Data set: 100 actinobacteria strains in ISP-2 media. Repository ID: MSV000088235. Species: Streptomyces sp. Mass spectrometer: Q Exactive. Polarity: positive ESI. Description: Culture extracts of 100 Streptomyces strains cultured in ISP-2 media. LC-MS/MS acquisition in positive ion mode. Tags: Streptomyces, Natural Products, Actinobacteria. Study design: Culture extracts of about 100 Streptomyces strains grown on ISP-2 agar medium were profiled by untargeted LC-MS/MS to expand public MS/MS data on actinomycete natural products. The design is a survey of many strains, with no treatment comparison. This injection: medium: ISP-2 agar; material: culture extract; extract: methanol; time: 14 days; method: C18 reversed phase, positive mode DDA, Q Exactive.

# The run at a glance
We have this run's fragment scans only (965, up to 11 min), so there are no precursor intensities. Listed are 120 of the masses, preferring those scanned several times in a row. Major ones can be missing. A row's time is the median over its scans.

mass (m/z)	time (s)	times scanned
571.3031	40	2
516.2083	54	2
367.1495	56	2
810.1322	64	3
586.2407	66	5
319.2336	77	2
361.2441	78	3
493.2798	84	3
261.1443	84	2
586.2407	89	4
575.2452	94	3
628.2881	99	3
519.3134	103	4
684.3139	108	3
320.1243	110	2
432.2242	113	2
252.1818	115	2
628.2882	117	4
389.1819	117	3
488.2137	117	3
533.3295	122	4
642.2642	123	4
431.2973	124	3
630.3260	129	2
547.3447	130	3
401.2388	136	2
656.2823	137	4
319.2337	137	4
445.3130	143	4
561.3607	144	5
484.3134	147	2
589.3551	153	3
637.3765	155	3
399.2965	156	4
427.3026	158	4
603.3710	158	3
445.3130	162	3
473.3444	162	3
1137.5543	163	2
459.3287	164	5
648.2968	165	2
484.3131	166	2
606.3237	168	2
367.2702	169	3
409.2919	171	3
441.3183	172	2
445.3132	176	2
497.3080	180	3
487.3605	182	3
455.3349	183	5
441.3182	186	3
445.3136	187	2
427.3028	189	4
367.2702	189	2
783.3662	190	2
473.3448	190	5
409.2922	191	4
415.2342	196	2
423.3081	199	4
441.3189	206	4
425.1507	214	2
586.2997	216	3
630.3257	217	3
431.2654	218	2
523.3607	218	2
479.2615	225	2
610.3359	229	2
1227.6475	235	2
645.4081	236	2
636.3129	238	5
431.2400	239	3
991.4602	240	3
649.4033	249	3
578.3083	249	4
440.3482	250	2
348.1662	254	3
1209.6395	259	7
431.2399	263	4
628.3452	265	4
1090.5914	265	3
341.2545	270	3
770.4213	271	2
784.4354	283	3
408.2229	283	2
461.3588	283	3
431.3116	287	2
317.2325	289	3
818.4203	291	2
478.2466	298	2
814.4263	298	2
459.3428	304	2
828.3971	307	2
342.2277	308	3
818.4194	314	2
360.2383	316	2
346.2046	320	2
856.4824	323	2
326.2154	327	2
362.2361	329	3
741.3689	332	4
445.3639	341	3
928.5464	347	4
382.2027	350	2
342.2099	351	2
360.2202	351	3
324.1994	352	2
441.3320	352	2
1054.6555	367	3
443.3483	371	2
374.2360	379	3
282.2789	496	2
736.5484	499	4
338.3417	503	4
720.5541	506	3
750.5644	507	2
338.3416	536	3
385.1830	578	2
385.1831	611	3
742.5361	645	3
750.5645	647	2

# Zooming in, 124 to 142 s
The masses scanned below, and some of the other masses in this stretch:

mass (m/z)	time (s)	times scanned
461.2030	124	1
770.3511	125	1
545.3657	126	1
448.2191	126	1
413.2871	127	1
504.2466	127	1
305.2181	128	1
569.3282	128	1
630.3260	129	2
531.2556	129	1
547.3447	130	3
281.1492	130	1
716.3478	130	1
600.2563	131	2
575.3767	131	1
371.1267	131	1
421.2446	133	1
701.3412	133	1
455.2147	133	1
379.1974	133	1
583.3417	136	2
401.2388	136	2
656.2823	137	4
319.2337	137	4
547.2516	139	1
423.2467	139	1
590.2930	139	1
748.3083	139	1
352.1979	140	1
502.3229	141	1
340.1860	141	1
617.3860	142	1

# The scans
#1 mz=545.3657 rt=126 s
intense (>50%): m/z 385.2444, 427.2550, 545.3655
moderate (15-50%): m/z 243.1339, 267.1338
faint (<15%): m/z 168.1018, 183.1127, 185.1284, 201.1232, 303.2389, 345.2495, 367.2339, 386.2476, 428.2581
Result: [M+H]+ of C25H48N6O7; a weak lead is CC(=O)N(O)CCCCCNC(=O)CCC(=O)NCCCCCNC(=O)CCC(=O)N(O)CCCCCN or something close to it. Estimated probability 0.52. Class: Fatty Acyls.
Peaks:
- 168.1018 C9H14NO2+
- 183.1127 C9H15N2O2+
- 185.1284 C9H17N2O2+
- 201.1232 C9H17N2O3+
- 243.1339 C11H19N2O4+
- 267.1338 C13H19N2O4+
- 303.2389 C14H31N4O3+
- 345.2495 C16H33N4O4+
- 367.2339 C18H31N4O4+
- 385.2444 C18H33N4O5+
- 427.2550 C20H35N4O6+
- 545.3655 precursor
Chance of each structure for C25H48N6O7 [M+H]+:
- CC(=O)N(O)CCCCCNC(=O)CCC(=O)NCCCCCNC(=O)CCC(=O)N(O)CCCCCN (0.28)
- CC(=O)N(O)CCCCCNC(=O)CCC(=O)N(O)CCCCCNC(=O)CCC(=O)NCCCCCN (0.12)
- something else (0.60)

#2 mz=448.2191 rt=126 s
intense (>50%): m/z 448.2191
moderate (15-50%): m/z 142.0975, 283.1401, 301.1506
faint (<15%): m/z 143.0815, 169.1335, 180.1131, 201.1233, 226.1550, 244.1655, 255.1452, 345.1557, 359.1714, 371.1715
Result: Tentative composition C21H30N5O6+. Estimated probability 0.84.
Peaks:
- 142.0975 C6H12N3O+
- 143.0815 C6H11N2O2+
- 169.1335 C9H17N2O+
- 180.1131 C9H14N3O+
- 201.1233 C9H17N2O3+
- 226.1550 C11H20N3O2+
- 244.1655 C11H22N3O3+
- 255.1452 C11H19N4O3+
- 283.1401 C12H19N4O4+
- 301.1506 C12H21N4O5+
- 345.1557 C17H21N4O4+
- 359.1714 C18H23N4O4+
- 371.1715 C19H23N4O4+
- 448.2191 precursor

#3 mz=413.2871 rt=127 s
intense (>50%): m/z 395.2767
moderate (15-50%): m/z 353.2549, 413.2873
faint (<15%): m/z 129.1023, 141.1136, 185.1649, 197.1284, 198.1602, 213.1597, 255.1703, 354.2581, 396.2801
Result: [M+H]+ of C19H36N6O4. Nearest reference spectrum Leupeptin analogue LVR (or VLR), CC(=O)NC(CC(C)C)C(=O)NC(C(=O)NC(C=O)CCCN=C(N)N)C(C)C; the fit is partial, so an isomer is as likely. Compound class: Organic acids and derivatives / Carboxylic acids and derivatives.
Peaks:
- 198.1602 C10H20N3O+
- 255.1703 C13H23N2O3+
- 353.2549 C18H33N4O3+
- 395.2767 C19H35N6O3+
- 413.2873 precursor

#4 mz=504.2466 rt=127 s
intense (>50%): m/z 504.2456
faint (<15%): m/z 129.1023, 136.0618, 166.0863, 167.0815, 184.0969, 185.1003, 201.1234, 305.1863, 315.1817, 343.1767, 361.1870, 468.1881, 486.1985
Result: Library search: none. No formula scored well. By mass alone: 129.1023 C6H13N2O+.

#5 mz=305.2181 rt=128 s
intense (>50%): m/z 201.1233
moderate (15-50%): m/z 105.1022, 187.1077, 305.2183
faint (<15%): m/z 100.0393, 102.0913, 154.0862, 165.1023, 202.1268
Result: Tentative composition C13H29N4O4+. May be an in-source fragment. Estimated probability 0.83.
Peaks:
- 100.0393 C4H6NO2+
- 102.0913 C5H12NO+
- 105.1022 C4H13N2O+
- 154.0862 C8H12NO2+
- 165.1023 C9H13N2O+
- 187.1077 C8H15N2O3+
- 201.1233 C9H17N2O3+
- 305.2183 precursor

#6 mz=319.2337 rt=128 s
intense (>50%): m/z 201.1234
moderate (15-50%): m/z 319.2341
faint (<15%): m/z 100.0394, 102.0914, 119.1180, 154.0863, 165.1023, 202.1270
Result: Composition C14H31N4O4+; not identified further. May be an in-source fragment. Estimated probability 0.93.
Peaks:
- 100.0394 C4H6NO2+
- 102.0914 C5H12NO+
- 119.1180 C5H15N2O+
- 154.0863 C8H12NO2+
- 165.1023 C9H13N2O+
- 201.1234 C9H17N2O3+
- 319.2341 precursor

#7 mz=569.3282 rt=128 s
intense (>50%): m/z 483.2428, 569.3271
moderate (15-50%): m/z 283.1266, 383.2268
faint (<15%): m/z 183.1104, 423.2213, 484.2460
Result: Ion C24H46N6NaO8+, likely [M+Na]+ of C24H46N6O8; structure open. Estimated probability 0.99. Class: Fatty Acyls.
Peaks:
- 183.1104 C7H16N2NaO2+
- 483.2428 C20H36N4NaO8+
- 569.3271 precursor
Chance of each structure for C24H46N6O8 [M+Na]+:
- CC(=O)N(O)CCCCCNC(=O)CCC(=O)N(O)CCCCCNC(=O)CCC(=O)N(O)CCCCN (0.49)
- CC(=O)N(O)CCCCN=C(O)CCC(=O)N(O)CCCCCN=C(O)CCC(=O)N(O)CCCCCN (0.06)
- something else (0.45)

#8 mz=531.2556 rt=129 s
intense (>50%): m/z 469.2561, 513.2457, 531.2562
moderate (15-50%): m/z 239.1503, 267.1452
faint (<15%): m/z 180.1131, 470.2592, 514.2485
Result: Tentative composition C27H40NaO9+. Estimated probability 0.60.
Peaks:
- 239.1503 C10H23O6+
- 267.1452 C11H23O7+
- 469.2561 C26H38NaO6+
- 513.2457 C27H38NaO8+
- 531.2562 precursor

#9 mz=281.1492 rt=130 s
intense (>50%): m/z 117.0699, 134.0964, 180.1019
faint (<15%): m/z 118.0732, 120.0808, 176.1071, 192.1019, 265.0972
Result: Tentative composition C14H21N2O4+. Estimated probability 0.64.
Peaks:
- 117.0699 C9H9+
- 120.0808 C8H10N+
- 134.0964 C9H12N+
- 176.1071 C11H14NO+
- 180.1019 C10H14NO2+
- 192.1019 C11H14NO2+

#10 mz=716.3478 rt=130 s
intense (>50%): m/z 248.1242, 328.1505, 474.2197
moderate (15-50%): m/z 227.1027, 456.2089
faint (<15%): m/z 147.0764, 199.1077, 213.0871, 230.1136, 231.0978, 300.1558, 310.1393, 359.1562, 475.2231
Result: Tentative composition C30H50N7O13+. Estimated probability 0.68.
Peaks:
- 147.0764 C5H11N2O3+
- 199.1077 C9H15N2O3+
- 213.0871 C9H13N2O4+
- 227.1027 C10H15N2O4+
- 310.1393 C14H20N3O5+

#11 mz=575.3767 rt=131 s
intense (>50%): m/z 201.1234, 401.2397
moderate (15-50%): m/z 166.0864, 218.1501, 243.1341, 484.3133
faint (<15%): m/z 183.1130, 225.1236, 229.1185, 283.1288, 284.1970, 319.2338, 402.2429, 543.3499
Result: Ion C26H51N6O8+, likely [M+H]+ of C26H50N6O8; structure open. Estimated probability 0.99. Class: Fatty Acyls.
Peaks:
- 166.0864 C9H12NO2+
- 183.1130 C9H15N2O2+
- 201.1234 C9H17N2O3+
- 218.1501 C9H20N3O3+
- 225.1236 C11H17N2O3+
- 284.1970 C14H26N3O3+
- 319.2338 C14H31N4O4+
- 401.2397 C18H33N4O6+
- 484.3133 C23H42N5O6+
- 543.3499 C25H47N6O7+

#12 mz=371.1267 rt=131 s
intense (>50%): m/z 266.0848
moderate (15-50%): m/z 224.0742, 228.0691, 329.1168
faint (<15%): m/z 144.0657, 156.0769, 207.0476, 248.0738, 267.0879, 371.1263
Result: Tentative composition C16H23N2O6S+. Estimated probability 0.75.
Peaks:
- 144.0657 C6H10NO3+
- 207.0476 C11H11O2S+
- 224.0742 C11H14NO2S+
- 228.0691 C10H14NO3S+
- 248.0738 C13H14NO2S+
- 266.0848 C13H16NO3S+
- 329.1168 C14H21N2O5S+
- 371.1263 precursor

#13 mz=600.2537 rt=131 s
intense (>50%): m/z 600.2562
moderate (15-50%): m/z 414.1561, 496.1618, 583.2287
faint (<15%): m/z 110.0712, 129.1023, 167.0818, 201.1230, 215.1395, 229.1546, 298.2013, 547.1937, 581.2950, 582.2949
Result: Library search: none. Candidate ion formulas, none certain: C29H33F3N7O4+ 0.72; C30H38N3O10+ 0.26. Top candidate: [M+H]+ of C29H32F3N7O4. Assuming C29H33F3N7O4+: fragment formulas: 583.2287 C29H30F3N6O4+, 229.1546 C11H21N2O3+, 215.1395 C10H19N2O3+, 201.1230 C9H17N2O3+, 129.1023 C6H13N2O+, 110.0712 C5H8N3+. Losses from the precursor: NH3 to 583.2287.

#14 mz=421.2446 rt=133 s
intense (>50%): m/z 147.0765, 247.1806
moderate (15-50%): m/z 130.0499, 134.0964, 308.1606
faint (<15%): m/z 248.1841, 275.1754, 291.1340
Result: Ion C21H33N4O5+, likely [M+H]+ of C21H32N4O5; structure open. Estimated probability 1.00. Class: Polypeptides.
Peaks:
- 130.0499 C5H8NO3+
- 134.0964 C9H12N+
- 147.0765 C5H11N2O3+
- 247.1806 C15H23N2O+
- 275.1754 C16H23N2O2+
- 291.1340 C15H19N2O4+
- 308.1606 C15H22N3O4+

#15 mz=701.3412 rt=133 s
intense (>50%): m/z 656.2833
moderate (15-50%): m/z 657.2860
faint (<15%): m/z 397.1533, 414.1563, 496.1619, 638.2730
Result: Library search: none. No formula scored well. Losses from the precursor: C2H7N to 656.2833.

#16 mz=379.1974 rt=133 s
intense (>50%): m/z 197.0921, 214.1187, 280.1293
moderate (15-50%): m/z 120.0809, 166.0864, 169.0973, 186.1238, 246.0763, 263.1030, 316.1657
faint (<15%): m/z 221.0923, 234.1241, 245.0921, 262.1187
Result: [M+H]+ of C18H26N4O5; a weak lead is Val-Asn-Phe, CC(C)C(N)C(=O)NC(CC(N)=O)C(=O)NC(Cc1ccccc1)C(=O)O or something close to it. Estimated probability 0.52. Class: Polypeptides.
Peaks:
- 120.0809 C8H10N+
- 166.0864 C9H12NO2+
- 169.0973 C8H13N2O2+
- 186.1238 C8H16N3O2+
- 197.0921 C9H13N2O3+
- 214.1187 C9H16N3O3+
- 221.0923 C11H13N2O3+
- 234.1241 C12H16N3O2+
- 245.0921 C13H13N2O3+
- 246.0763 C13H12NO4+
- 262.1187 C13H16N3O3+
- 263.1030 C13H15N2O4+
- 280.1293 C13H18N3O4+
- 316.1657 C17H22N3O3+
Chance of each structure for C18H26N4O5 [M+H]+:
- Val-Asn-Phe, CC(C)C(N)C(=O)NC(CC(N)=O)C(=O)NC(Cc1ccccc1)C(=O)O (0.29)
- something else (0.71)

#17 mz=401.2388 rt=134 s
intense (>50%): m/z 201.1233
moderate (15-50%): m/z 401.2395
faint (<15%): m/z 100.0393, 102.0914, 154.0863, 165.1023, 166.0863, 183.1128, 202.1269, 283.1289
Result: C18H32N4O6, [M+H]+: Bisucaberin or an isomer (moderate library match). O=C1CCC(=O)N(O)CCCCCNC(=O)CCC(=O)N(O)CCCCCN1. (Phenylpropanoids and polyketides / Macrolactams).
Peaks:
- 100.0393 C4H6NO2+
- 154.0863 C8H12NO2+
- 165.1023 C9H13N2O+
- 166.0863 C9H12NO2+
- 183.1128 C9H15N2O2+
- 201.1233 C9H17N2O3+
- 283.1289 C13H19N2O5+
- 401.2395 precursor

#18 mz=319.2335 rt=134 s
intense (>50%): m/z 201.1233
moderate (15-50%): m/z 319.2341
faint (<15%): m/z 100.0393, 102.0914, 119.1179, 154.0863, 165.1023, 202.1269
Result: Composition C14H31N4O4+; not identified further. May be an in-source fragment. Estimated probability 0.93.
Peaks:
- 100.0393 C4H6NO2+
- 102.0914 C5H12NO+
- 119.1179 C5H15N2O+
- 154.0863 C8H12NO2+
- 165.1023 C9H13N2O+
- 201.1233 C9H17N2O3+
- 319.2341 precursor

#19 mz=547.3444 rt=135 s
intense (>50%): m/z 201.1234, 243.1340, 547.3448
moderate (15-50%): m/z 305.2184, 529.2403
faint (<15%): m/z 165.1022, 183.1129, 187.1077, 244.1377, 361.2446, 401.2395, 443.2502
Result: Comes out with scan 7, and the two masses fit one molecule, C24H46N6O8, as [M+Na]+ there and [M+H]+ here. Tentatively CC(=O)N(O)CCCCCNC(=O)CCC(=O)N(O)CCCCCNC(=O)CCC(=O)N(O)CCCCN (C24H46N6O8, [M+H]+). Estimated probability 0.52. Class: Fatty Acyls.
Peaks:
- 165.1022 C9H13N2O+
- 183.1129 C9H15N2O2+
- 187.1077 C8H15N2O3+
- 201.1234 C9H17N2O3+
- 305.2184 C13H29N4O4+
- 361.2446 C16H33N4O5+
- 401.2395 C18H33N4O6+
- 443.2502 C20H35N4O7+
- 547.3448 precursor
Chance of each structure for C24H46N6O8 [M+H]+:
- CC(=O)N(O)CCCCCNC(=O)CCC(=O)N(O)CCCCCNC(=O)CCC(=O)N(O)CCCCN (0.52)
- something else (0.48)

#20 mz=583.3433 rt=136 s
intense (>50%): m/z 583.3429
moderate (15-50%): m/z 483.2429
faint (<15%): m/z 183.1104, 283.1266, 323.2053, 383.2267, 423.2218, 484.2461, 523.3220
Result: [M+Na]+ of C25H48N6O8: deferoxamine, CC(=O)N(O)CCCCCNC(=O)CCC(=O)N(O)CCCCCNC(=O)CCC(=O)N(O)CCCCCN, or an isomer much like it. Estimated probability 1.00. Class: Fatty Acyls.
Peaks:
- 183.1104 C7H16N2NaO2+
- 483.2429 C20H36N4NaO8+
- 523.3220 C23H44N6NaO6+
- 583.3429 precursor
Chance of each structure for C25H48N6O8 [M+Na]+:
- deferoxamine, CC(=O)N(O)CCCCCNC(=O)CCC(=O)N(O)CCCCCNC(=O)CCC(=O)N(O)CCCCCN (0.36)
- CCCC(CNC(=O)CCC(=O)N(O)CCCCCN)N(O)C(=O)CCC(=O)NCCCCCN(O)C(C)=O (0.10)
- CCC(=O)N(C(=O)N(O)CCCCCN)C(CC)CCN(O)C(=O)CCC(=O)NCCCCCN(O)C(C)=O (0.09)
- CC(=O)ONCCCCCNC(=O)CCC(=O)N(O)CCCCCNC(=O)CCC(=O)N(O)CCCCCN (0.08)
- something else (0.37)

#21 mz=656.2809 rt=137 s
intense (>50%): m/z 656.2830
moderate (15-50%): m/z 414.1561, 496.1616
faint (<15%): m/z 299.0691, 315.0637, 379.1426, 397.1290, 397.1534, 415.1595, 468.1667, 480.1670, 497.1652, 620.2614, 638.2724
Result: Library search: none. Candidate ion formulas, none certain: C33H42N3O11+ 0.23. Losses from the precursor: H2O to 638.2724, 2 H2O to 620.2614.

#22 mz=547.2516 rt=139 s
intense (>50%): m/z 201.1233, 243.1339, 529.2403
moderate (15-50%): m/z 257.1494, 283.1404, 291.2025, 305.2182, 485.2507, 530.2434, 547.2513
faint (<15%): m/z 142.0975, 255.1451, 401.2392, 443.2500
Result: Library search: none. Candidate ion formulas, none certain: C28H34F3N4O4+ 0.16. Losses from the precursor: H2O to 529.2403.

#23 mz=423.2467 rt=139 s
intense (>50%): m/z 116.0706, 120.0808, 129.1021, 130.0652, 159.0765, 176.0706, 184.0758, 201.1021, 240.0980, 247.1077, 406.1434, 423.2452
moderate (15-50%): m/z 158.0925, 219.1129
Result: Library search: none. Candidate ion formulas, none certain: C18H31N8O4+ 0.10. By mass alone: 159.0765 C6H11N2O3+, 130.0652 C9H8N+, 120.0808 C8H10N+, 116.0706 C5H10NO2+. Commonly read as 130.0652 (indole methylene), 120.0808 (phenylalanine immonium), though other structures fit.

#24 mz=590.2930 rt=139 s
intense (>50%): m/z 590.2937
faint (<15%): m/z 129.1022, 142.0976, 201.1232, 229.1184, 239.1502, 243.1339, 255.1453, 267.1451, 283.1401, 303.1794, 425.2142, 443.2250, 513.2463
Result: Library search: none. No formula scored well.

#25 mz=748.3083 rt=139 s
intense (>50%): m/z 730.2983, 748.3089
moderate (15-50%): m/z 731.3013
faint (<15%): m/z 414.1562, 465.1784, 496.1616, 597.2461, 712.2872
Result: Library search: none. Candidate ion formulas, none certain: C37H45F3N3O10+ 0.80; C39H46N3O12+ 0.19. Top candidate: [M+H]+ of C37H44F3N3O10. Assuming C37H45F3N3O10+: fragment formulas: 730.2983 C37H43F3N3O9+, 712.2872 C37H41F3N3O8+, 465.1784 C27H24F3N2O2+. Losses from the precursor: H2O to 730.2983.

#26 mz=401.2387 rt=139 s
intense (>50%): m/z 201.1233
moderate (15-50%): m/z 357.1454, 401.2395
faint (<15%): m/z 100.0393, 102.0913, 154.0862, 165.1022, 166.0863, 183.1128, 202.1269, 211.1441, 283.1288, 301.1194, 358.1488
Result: Composition C18H33N4O6+; not identified further. Estimated probability 1.00. Class: Macrolactams.
Peaks:
- 100.0393 C4H6NO2+
- 102.0913 C5H12NO+
- 154.0862 C8H12NO2+
- 165.1022 C9H13N2O+
- 166.0863 C9H12NO2+
- 183.1128 C9H15N2O2+
- 201.1233 C9H17N2O3+
- 211.1441 C11H19N2O2+
- 283.1288 C13H19N2O5+
- 401.2395 precursor

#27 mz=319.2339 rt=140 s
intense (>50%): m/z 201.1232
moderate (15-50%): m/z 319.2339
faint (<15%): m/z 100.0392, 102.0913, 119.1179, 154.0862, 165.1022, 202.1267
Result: Ion C14H31N4O4+, likely [M+H]+ of C14H30N4O4; structure open. Estimated probability 0.91.
Peaks:
- 100.0392 C4H6NO2+
- 102.0913 C5H12NO+
- 119.1179 C5H15N2O+
- 154.0862 C8H12NO2+
- 165.1022 C9H13N2O+
- 201.1232 C9H17N2O3+
- 319.2339 precursor
Chance of each structure for C14H30N4O4 [M+H]+:
- NCCCCCN(O)C(=O)CCC(=O)NCCCCCNO (in silico) (0.15)
- NCCCCCN(O)C(=O)CCC(=O)N(O)CCCCCN (in silico) (0.06)
- something else (0.79)

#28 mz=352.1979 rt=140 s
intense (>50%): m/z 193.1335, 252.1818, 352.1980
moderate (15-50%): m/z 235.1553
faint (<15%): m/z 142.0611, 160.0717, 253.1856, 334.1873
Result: Tentative composition C16H26N5O4+. Estimated probability 0.51.
Peaks:
- 142.0611 C5H8N3O2+
- 160.0717 C5H10N3O3+
- 193.1335 C11H17N2O+
- 235.1553 C12H19N4O+
- 252.1818 C12H22N5O+
- 334.1873 C16H24N5O3+
- 352.1980 precursor

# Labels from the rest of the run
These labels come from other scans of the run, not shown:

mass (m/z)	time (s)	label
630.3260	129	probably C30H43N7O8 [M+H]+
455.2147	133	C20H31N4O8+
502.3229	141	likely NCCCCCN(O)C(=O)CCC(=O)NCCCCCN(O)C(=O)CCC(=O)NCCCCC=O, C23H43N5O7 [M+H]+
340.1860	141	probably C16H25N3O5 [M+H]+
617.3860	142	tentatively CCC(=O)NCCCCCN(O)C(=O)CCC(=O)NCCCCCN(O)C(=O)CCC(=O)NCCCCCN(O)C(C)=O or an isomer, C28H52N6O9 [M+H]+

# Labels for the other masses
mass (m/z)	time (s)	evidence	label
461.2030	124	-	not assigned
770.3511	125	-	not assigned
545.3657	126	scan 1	tentatively CC(=O)N(O)CCCCCNC(=O)CCC(=O)NCCCCCNC(=O)CCC(=O)N(O)CCCCCN or an isomer, C25H48N6O7 [M+H]+
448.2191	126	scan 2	tentatively C21H30N5O6+
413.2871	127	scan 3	tentatively Leupeptin analogue LVR (or VLR) or an isomer, C19H36N6O4 [M+H]+
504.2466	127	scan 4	not assigned
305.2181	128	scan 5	tentatively C13H29N4O4+
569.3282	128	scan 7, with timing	probably [M+Na]+ of the molecule that gives 547.3447 (C24H46N6O8)
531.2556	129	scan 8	tentatively C27H40NaO9+
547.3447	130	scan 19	tentatively CC(=O)N(O)CCCCCNC(=O)CCC(=O)N(O)CCCCCNC(=O)CCC(=O)N(O)CCCCN, C24H46N6O8 [M+H]+
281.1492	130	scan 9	tentatively C14H21N2O4+
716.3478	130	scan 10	tentatively C30H50N7O13+
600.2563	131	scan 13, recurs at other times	not assigned (perhaps background, or a peak's tail)
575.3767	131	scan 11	probably C26H50N6O8 [M+H]+
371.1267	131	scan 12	tentatively C16H23N2O6S+
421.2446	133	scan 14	probably C21H32N4O5 [M+H]+
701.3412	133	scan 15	not assigned
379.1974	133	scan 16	tentatively Val-Asn-Phe or an isomer, C18H26N4O5 [M+H]+
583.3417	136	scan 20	deferoxamine or an isomer, C25H48N6O8 [M+Na]+
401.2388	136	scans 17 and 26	tentatively Bisucaberin or an isomer, C18H32N4O6 [M+H]+
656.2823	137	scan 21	not assigned
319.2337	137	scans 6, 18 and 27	probably C14H30N4O4 [M+H]+
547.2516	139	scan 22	not assigned
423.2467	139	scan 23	not assigned
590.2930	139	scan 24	not assigned
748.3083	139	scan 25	not assigned
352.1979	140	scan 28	tentatively C16H26N5O4+

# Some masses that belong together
- At 130 s, 2 masses probably come from one molecule, tentatively CC(=O)N(O)CCCCCNC(=O)CCC(=O)N(O)CCCCCNC(=O)CCC(=O)N(O)CCCCN (C24H46N6O8): 547.3447 [M+H]+ and 569.3282 [M+Na]+.